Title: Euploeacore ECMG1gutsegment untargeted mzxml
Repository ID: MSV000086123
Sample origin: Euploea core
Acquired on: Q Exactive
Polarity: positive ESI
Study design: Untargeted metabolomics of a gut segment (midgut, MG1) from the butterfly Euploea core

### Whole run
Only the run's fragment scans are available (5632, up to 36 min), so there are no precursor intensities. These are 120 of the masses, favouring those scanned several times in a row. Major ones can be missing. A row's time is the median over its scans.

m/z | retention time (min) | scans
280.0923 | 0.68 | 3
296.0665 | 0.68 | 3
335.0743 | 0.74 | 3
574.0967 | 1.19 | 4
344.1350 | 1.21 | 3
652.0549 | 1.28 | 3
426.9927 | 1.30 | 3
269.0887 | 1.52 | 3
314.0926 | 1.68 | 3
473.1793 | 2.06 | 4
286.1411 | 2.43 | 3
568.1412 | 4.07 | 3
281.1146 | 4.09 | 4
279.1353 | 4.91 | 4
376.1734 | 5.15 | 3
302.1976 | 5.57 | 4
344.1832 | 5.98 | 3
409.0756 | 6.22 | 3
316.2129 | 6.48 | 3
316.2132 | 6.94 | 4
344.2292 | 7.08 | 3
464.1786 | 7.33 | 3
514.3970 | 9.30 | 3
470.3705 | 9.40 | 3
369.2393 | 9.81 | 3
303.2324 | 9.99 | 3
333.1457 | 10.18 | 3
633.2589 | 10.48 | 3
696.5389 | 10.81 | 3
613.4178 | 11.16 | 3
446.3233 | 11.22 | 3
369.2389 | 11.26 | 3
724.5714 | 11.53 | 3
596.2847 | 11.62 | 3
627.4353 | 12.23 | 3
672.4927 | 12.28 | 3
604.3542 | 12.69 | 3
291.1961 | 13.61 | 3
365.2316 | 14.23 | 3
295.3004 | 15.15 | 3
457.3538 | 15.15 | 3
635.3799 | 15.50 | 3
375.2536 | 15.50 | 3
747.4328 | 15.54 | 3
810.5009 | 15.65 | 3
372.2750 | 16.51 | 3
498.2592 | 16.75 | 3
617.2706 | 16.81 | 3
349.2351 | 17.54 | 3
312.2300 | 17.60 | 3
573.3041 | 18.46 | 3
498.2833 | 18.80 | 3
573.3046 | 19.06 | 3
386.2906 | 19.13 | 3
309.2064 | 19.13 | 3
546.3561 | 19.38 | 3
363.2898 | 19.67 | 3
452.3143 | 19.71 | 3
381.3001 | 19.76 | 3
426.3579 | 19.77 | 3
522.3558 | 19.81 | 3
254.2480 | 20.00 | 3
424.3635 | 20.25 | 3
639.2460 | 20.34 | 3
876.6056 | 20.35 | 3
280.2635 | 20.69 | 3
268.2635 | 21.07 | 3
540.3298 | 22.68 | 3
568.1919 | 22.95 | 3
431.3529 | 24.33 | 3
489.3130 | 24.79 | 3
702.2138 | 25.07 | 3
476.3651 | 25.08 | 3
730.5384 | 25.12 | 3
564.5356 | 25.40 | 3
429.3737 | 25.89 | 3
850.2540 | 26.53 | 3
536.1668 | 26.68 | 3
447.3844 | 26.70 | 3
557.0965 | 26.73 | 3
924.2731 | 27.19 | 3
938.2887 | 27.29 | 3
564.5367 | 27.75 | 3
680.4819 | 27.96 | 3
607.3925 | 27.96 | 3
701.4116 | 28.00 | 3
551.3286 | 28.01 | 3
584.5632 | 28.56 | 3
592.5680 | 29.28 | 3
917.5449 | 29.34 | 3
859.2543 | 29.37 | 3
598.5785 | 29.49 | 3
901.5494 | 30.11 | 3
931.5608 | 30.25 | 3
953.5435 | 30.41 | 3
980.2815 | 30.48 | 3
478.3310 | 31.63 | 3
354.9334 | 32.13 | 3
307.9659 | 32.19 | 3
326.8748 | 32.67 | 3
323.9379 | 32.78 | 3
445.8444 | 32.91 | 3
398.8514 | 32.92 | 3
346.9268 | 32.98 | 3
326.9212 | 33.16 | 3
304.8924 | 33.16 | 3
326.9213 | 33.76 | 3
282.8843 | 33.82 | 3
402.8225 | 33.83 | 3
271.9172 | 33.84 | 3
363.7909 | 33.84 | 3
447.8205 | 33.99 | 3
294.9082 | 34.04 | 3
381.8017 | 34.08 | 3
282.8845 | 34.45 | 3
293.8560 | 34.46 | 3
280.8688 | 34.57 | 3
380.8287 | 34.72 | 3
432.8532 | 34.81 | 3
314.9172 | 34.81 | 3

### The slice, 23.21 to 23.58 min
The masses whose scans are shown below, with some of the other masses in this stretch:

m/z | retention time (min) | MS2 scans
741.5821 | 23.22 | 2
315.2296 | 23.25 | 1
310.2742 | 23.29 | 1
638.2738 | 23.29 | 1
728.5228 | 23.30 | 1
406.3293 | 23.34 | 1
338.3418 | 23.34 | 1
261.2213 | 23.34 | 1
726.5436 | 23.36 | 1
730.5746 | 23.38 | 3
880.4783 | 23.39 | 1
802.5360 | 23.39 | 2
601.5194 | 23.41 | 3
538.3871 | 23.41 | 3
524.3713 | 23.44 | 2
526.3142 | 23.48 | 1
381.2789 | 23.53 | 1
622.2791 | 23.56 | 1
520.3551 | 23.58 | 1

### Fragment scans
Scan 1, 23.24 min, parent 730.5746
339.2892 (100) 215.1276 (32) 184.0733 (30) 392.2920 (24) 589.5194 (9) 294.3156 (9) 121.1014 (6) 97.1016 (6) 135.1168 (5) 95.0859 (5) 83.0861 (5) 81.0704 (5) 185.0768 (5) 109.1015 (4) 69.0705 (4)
Ion formula C41H81NO7P+; adduct and structure open. Likely class: Glycerophospholipids.
Assigned peaks:
  69.0705: C5H9+
  81.0704: C6H9+
  83.0861: C6H11+
  95.0859: C7H11+
  97.1016: C7H13+
  109.1015: C8H13+
  121.1014: C9H13+
  135.1168: C10H15+
  184.0733: C5H15NO4P+
  215.1276: C11H19O4+
  294.3156: C20H40N+
  339.2892: C21H39O3+
  392.2920: C20H43NO4P+
  589.5194: C38H69O4+

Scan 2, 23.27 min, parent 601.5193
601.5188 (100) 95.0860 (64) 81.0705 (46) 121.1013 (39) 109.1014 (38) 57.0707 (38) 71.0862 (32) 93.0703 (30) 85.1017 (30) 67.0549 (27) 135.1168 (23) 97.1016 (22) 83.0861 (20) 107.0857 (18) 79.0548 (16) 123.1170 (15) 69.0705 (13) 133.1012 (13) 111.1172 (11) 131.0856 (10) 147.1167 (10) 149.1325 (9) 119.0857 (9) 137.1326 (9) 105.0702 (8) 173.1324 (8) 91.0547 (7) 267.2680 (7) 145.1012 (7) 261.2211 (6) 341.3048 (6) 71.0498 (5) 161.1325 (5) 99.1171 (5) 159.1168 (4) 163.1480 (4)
Ion formula C39H69O4+; adduct and structure open. Likely class: Glycerolipids.
Assigned peaks:
  57.0707: C4H9+
  67.0549: C5H7+
  69.0705: C5H9+
  71.0498: C4H7O+
  71.0862: C5H11+
  79.0548: C6H7+
  81.0705: C6H9+
  83.0861: C6H11+
  85.1017: C6H13+
  91.0547: C7H7+
  93.0703: C7H9+
  95.0860: C7H11+
  97.1016: C7H13+
  99.1171: C7H15+
  105.0702: C8H9+
  107.0857: C8H11+
  109.1014: C8H13+
  111.1172: C8H15+
  119.0857: C9H11+
  121.1013: C9H13+
  123.1170: C9H15+
  131.0856: C10H11+
  133.1012: C10H13+
  135.1168: C10H15+
  137.1326: C10H17+
  145.1012: C11H13+
  147.1167: C11H15+
  149.1325: C11H17+
  159.1168: C12H15+
  161.1325: C12H17+
  163.1480: C12H19+
  173.1324: C13H17+
  261.2211: C18H29O+
  267.2680: C18H35O+
  341.3048: C21H41O3+
  601.5188: C39H69O4+ (precursor)

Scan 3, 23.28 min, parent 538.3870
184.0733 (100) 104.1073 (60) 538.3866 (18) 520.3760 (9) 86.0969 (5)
Lipid: LPC 19:0 (C27H56NO7P, [M+H]+).
Assigned peaks:
  86.0969: C5H12N+
  104.1073: C5H14NO+
  184.0733: C5H15NO4P+
  520.3760: C27H55NO6P+
  538.3866: C27H57NO7P+ (precursor)

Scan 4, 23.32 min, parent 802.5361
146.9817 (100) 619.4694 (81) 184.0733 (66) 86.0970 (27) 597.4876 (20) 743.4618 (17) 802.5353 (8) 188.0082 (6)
Likely formula C44H78NO8P ([M+Na]+, ion C44H78NNaO8P+).
Assigned peaks:
  86.0970: C5H12N+
  146.9817: C2H5NaO4P+
  188.0082: C4H8NNaO4P+
  743.4618: C41H69NaO8P+
  802.5353: C44H78NNaO8P+ (precursor)

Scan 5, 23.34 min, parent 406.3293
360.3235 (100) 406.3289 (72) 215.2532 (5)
Ion formula C23H45NNaO3+; adduct and structure open.
Possible structures for C23H45NO3 [M+Na]+ (probability):
  Serinolamide A, CCCCCCCCCCCCCC=CCCC(=O)N(C)C(CO)COC (0.28)
  11-(dodecanoylamino)undecanoic acid, CCCCCCCCCCCC(=O)NCCCCCCCCCCC(=O)O (0.05)
  none of these (0.67)
Assigned peaks:
  360.3235: C22H43NNaO+
  406.3289: C23H45NNaO3+ (precursor)

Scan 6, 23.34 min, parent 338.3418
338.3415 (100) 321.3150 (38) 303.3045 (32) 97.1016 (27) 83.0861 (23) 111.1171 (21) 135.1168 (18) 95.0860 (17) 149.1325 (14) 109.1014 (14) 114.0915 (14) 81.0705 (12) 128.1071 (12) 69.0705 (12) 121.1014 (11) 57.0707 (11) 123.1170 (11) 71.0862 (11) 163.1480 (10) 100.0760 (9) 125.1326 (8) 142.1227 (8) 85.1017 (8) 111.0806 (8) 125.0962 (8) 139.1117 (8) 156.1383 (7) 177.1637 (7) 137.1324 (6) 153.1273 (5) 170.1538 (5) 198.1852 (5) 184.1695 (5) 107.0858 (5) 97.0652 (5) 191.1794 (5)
Likely formula C22H43NO ([M+H]+, ion C22H44NO+).
Assigned peaks:
  57.0707: C4H9+
  69.0705: C5H9+
  71.0862: C5H11+
  81.0705: C6H9+
  83.0861: C6H11+
  85.1017: C6H13+
  95.0860: C7H11+
  97.0652: C6H9O+
  97.1016: C7H13+
  100.0760: C5H10NO+
  107.0858: C8H11+
  109.1014: C8H13+
  111.0806: C7H11O+
  111.1171: C8H15+
  114.0915: C6H12NO+
  121.1014: C9H13+
  123.1170: C9H15+
  125.0962: C8H13O+
  125.1326: C9H17+
  128.1071: C7H14NO+
  135.1168: C10H15+
  137.1324: C10H17+
  139.1117: C9H15O+
  142.1227: C8H16NO+
  149.1325: C11H17+
  153.1273: C10H17O+
  156.1383: C9H18NO+
  163.1480: C12H19+
  170.1538: C10H20NO+
  177.1637: C13H21+
  184.1695: C11H22NO+
  198.1852: C12H24NO+
  303.3045: C22H39+
  321.3150: C22H41O+
  338.3415: C22H44NO+ (precursor)

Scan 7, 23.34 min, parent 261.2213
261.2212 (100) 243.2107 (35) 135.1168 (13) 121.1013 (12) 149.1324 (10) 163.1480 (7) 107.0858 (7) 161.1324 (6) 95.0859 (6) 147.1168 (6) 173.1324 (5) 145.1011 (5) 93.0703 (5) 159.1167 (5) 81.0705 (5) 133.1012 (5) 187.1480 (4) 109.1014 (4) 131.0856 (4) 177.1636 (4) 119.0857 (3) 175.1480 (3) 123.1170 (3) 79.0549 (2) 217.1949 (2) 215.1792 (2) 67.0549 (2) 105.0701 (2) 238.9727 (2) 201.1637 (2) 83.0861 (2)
Ion formula C18H29O+; adduct and structure open.
Assigned peaks:
  67.0549: C5H7+
  79.0549: C6H7+
  81.0705: C6H9+
  83.0861: C6H11+
  93.0703: C7H9+
  95.0859: C7H11+
  105.0701: C8H9+
  107.0858: C8H11+
  109.1014: C8H13+
  119.0857: C9H11+
  121.1013: C9H13+
  123.1170: C9H15+
  131.0856: C10H11+
  133.1012: C10H13+
  135.1168: C10H15+
  145.1011: C11H13+
  147.1168: C11H15+
  149.1324: C11H17+
  159.1167: C12H15+
  161.1324: C12H17+
  163.1480: C12H19+
  173.1324: C13H17+
  175.1480: C13H19+
  177.1636: C13H21+
  187.1480: C14H19+
  201.1637: C15H21+
  215.1792: C16H23+
  217.1949: C16H25+
  243.2107: C18H27+
  261.2212: C18H29O+ (precursor)

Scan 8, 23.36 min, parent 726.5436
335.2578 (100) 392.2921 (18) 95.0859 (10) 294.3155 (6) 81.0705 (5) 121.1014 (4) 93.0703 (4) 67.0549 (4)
Ion formula C41H77NO7P+; adduct and structure open.
Assigned peaks:
  67.0549: C5H7+
  81.0705: C6H9+
  93.0703: C7H9+
  95.0859: C7H11+
  121.1014: C9H13+
  294.3155: C20H40N+
  335.2578: C21H35O3+
  392.2921: C20H43NO4P+

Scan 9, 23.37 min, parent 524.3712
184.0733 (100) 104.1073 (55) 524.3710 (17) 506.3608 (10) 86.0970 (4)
Lipid: LPC 18:0 (C26H54NO7P, [M+H]+). Branching and the place of the chain on the backbone are not determined.
Assigned peaks:
  86.0970: C5H12N+
  104.1073: C5H14NO+
  184.0733: C5H15NO4P+
  506.3608: C26H53NO6P+
  524.3710: C26H55NO7P+ (precursor)

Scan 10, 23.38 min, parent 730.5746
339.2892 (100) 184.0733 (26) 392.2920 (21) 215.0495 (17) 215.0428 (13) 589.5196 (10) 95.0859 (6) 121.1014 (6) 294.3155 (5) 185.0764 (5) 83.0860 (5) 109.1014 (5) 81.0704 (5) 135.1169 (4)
Ion formula C41H81NO7P+; adduct and structure open.
Assigned peaks:
  81.0704: C6H9+
  83.0860: C6H11+
  95.0859: C7H11+
  109.1014: C8H13+
  121.1014: C9H13+
  135.1169: C10H15+
  184.0733: C5H15NO4P+
  294.3155: C20H40N+
  339.2892: C21H39O3+
  392.2920: C20H43NO4P+
  589.5196: C38H69O4+

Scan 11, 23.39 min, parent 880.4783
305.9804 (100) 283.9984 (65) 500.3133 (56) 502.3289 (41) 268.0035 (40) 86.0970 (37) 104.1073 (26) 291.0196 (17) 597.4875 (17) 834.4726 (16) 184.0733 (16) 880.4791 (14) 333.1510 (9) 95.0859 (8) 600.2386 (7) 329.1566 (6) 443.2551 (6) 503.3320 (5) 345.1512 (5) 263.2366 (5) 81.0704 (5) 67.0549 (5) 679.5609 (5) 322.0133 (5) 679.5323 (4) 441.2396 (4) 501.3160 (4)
Losses from the precursor: CH2O2 to 834.4726. Low-mass fragments fit 104.1073 C5H14NO+, 95.0859 C7H11+, 86.0970 C5H12N+. Often a marker: 104.1073 (choline); isomers are possible. No formula scored well. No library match.

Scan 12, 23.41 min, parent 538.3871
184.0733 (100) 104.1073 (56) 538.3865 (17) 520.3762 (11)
LPC 19:0, C27H56NO7P, [M+H]+; lysophosphatidylcholine by its class-specific fragments.
Assigned peaks:
  104.1073: C5H14NO+
  184.0733: C5H15NO4P+
  520.3762: C27H55NO6P+
  538.3865: C27H57NO7P+ (precursor)

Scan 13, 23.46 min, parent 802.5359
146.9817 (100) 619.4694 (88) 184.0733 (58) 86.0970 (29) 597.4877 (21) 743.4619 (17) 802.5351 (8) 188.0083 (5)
Likely formula C44H78NO8P ([M+Na]+, ion C44H78NNaO8P+).
Assigned peaks:
  86.0970: C5H12N+
  146.9817: C2H5NaO4P+
  188.0083: C4H8NNaO4P+
  743.4619: C41H69NaO8P+
  802.5351: C44H78NNaO8P+ (precursor)

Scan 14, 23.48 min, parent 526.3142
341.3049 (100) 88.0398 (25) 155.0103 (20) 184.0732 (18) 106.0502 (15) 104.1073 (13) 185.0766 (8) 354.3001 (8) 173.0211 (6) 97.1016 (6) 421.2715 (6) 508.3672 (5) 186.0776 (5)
Tentatively the lipid LPS 18:0 (C24H48NO9P, [M+H]+).
Assigned peaks:
  88.0398: C3H6NO2+
  97.1016: C7H13+
  104.1073: C5H14NO+
  106.0502: C3H8NO3+
  155.0103: C3H8O5P+
  173.0211: C3H10O6P+
  184.0732: C5H15NO4P+
  341.3049: C21H41O3+
  354.3001: C21H40NO3+
  421.2715: C21H42O6P+

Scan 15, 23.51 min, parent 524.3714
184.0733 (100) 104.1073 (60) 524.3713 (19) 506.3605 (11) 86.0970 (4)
LPC 18:0, C26H54NO7P, [M+H]+; lysophosphatidylcholine by its class-specific fragments. The spectrum gives chain length, not branching or attachment site.
Assigned peaks:
  86.0970: C5H12N+
  104.1073: C5H14NO+
  184.0733: C5H15NO4P+
  506.3605: C26H53NO6P+
  524.3713: C26H55NO7P+ (precursor)

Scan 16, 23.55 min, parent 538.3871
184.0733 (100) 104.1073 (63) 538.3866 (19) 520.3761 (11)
LPC 19:0, C27H56NO7P, [M+H]+; lysophosphatidylcholine by its class-specific fragments. The spectrum gives chain length, not branching or attachment site.
Assigned peaks:
  104.1073: C5H14NO+
  184.0733: C5H15NO4P+
  520.3761: C27H55NO6P+
  538.3866: C27H57NO7P+ (precursor)

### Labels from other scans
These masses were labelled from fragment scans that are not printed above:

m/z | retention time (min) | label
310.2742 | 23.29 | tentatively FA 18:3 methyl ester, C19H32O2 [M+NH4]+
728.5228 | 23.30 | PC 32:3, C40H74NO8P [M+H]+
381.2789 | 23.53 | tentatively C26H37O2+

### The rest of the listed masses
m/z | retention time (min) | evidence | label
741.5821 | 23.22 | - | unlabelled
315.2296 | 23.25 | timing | probably [M+Na]+ of the molecule that gives 310.2742 (tentatively FA 18:3 methyl ester)
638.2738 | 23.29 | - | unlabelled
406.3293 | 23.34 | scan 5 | C23H45NNaO3+
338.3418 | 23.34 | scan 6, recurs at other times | probably C22H43NO [M+H]+ (perhaps background, or a peak's tail)
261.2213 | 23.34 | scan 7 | C18H29O+
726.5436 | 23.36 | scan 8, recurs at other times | C41H77NO7P+ (perhaps background, or a peak's tail)
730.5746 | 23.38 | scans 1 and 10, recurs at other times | C41H81NO7P+ (perhaps background, or a peak's tail)
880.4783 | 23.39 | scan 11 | unlabelled
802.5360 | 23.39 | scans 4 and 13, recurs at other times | probably C44H78NO8P [M+Na]+ (perhaps background, or a peak's tail)
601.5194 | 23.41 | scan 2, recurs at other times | C39H69O4+ (perhaps background, or a peak's tail)
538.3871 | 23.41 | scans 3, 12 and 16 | LPC 19:0, C27H56NO7P [M+H]+
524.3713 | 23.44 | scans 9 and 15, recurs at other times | LPC 18:0, C26H54NO7P [M+H]+ (perhaps background, or a peak's tail)
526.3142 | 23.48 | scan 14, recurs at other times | tentatively LPS 18:0, C24H48NO9P [M+H]+ (perhaps background, or a peak's tail)
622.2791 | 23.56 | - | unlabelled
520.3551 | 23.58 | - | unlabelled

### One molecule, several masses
- At 23.29 min, 2 masses probably come from one molecule, tentatively FA 18:3 methyl ester (C19H32O2): 310.2742 [M+NH4]+ and 315.2296 [M+Na]+.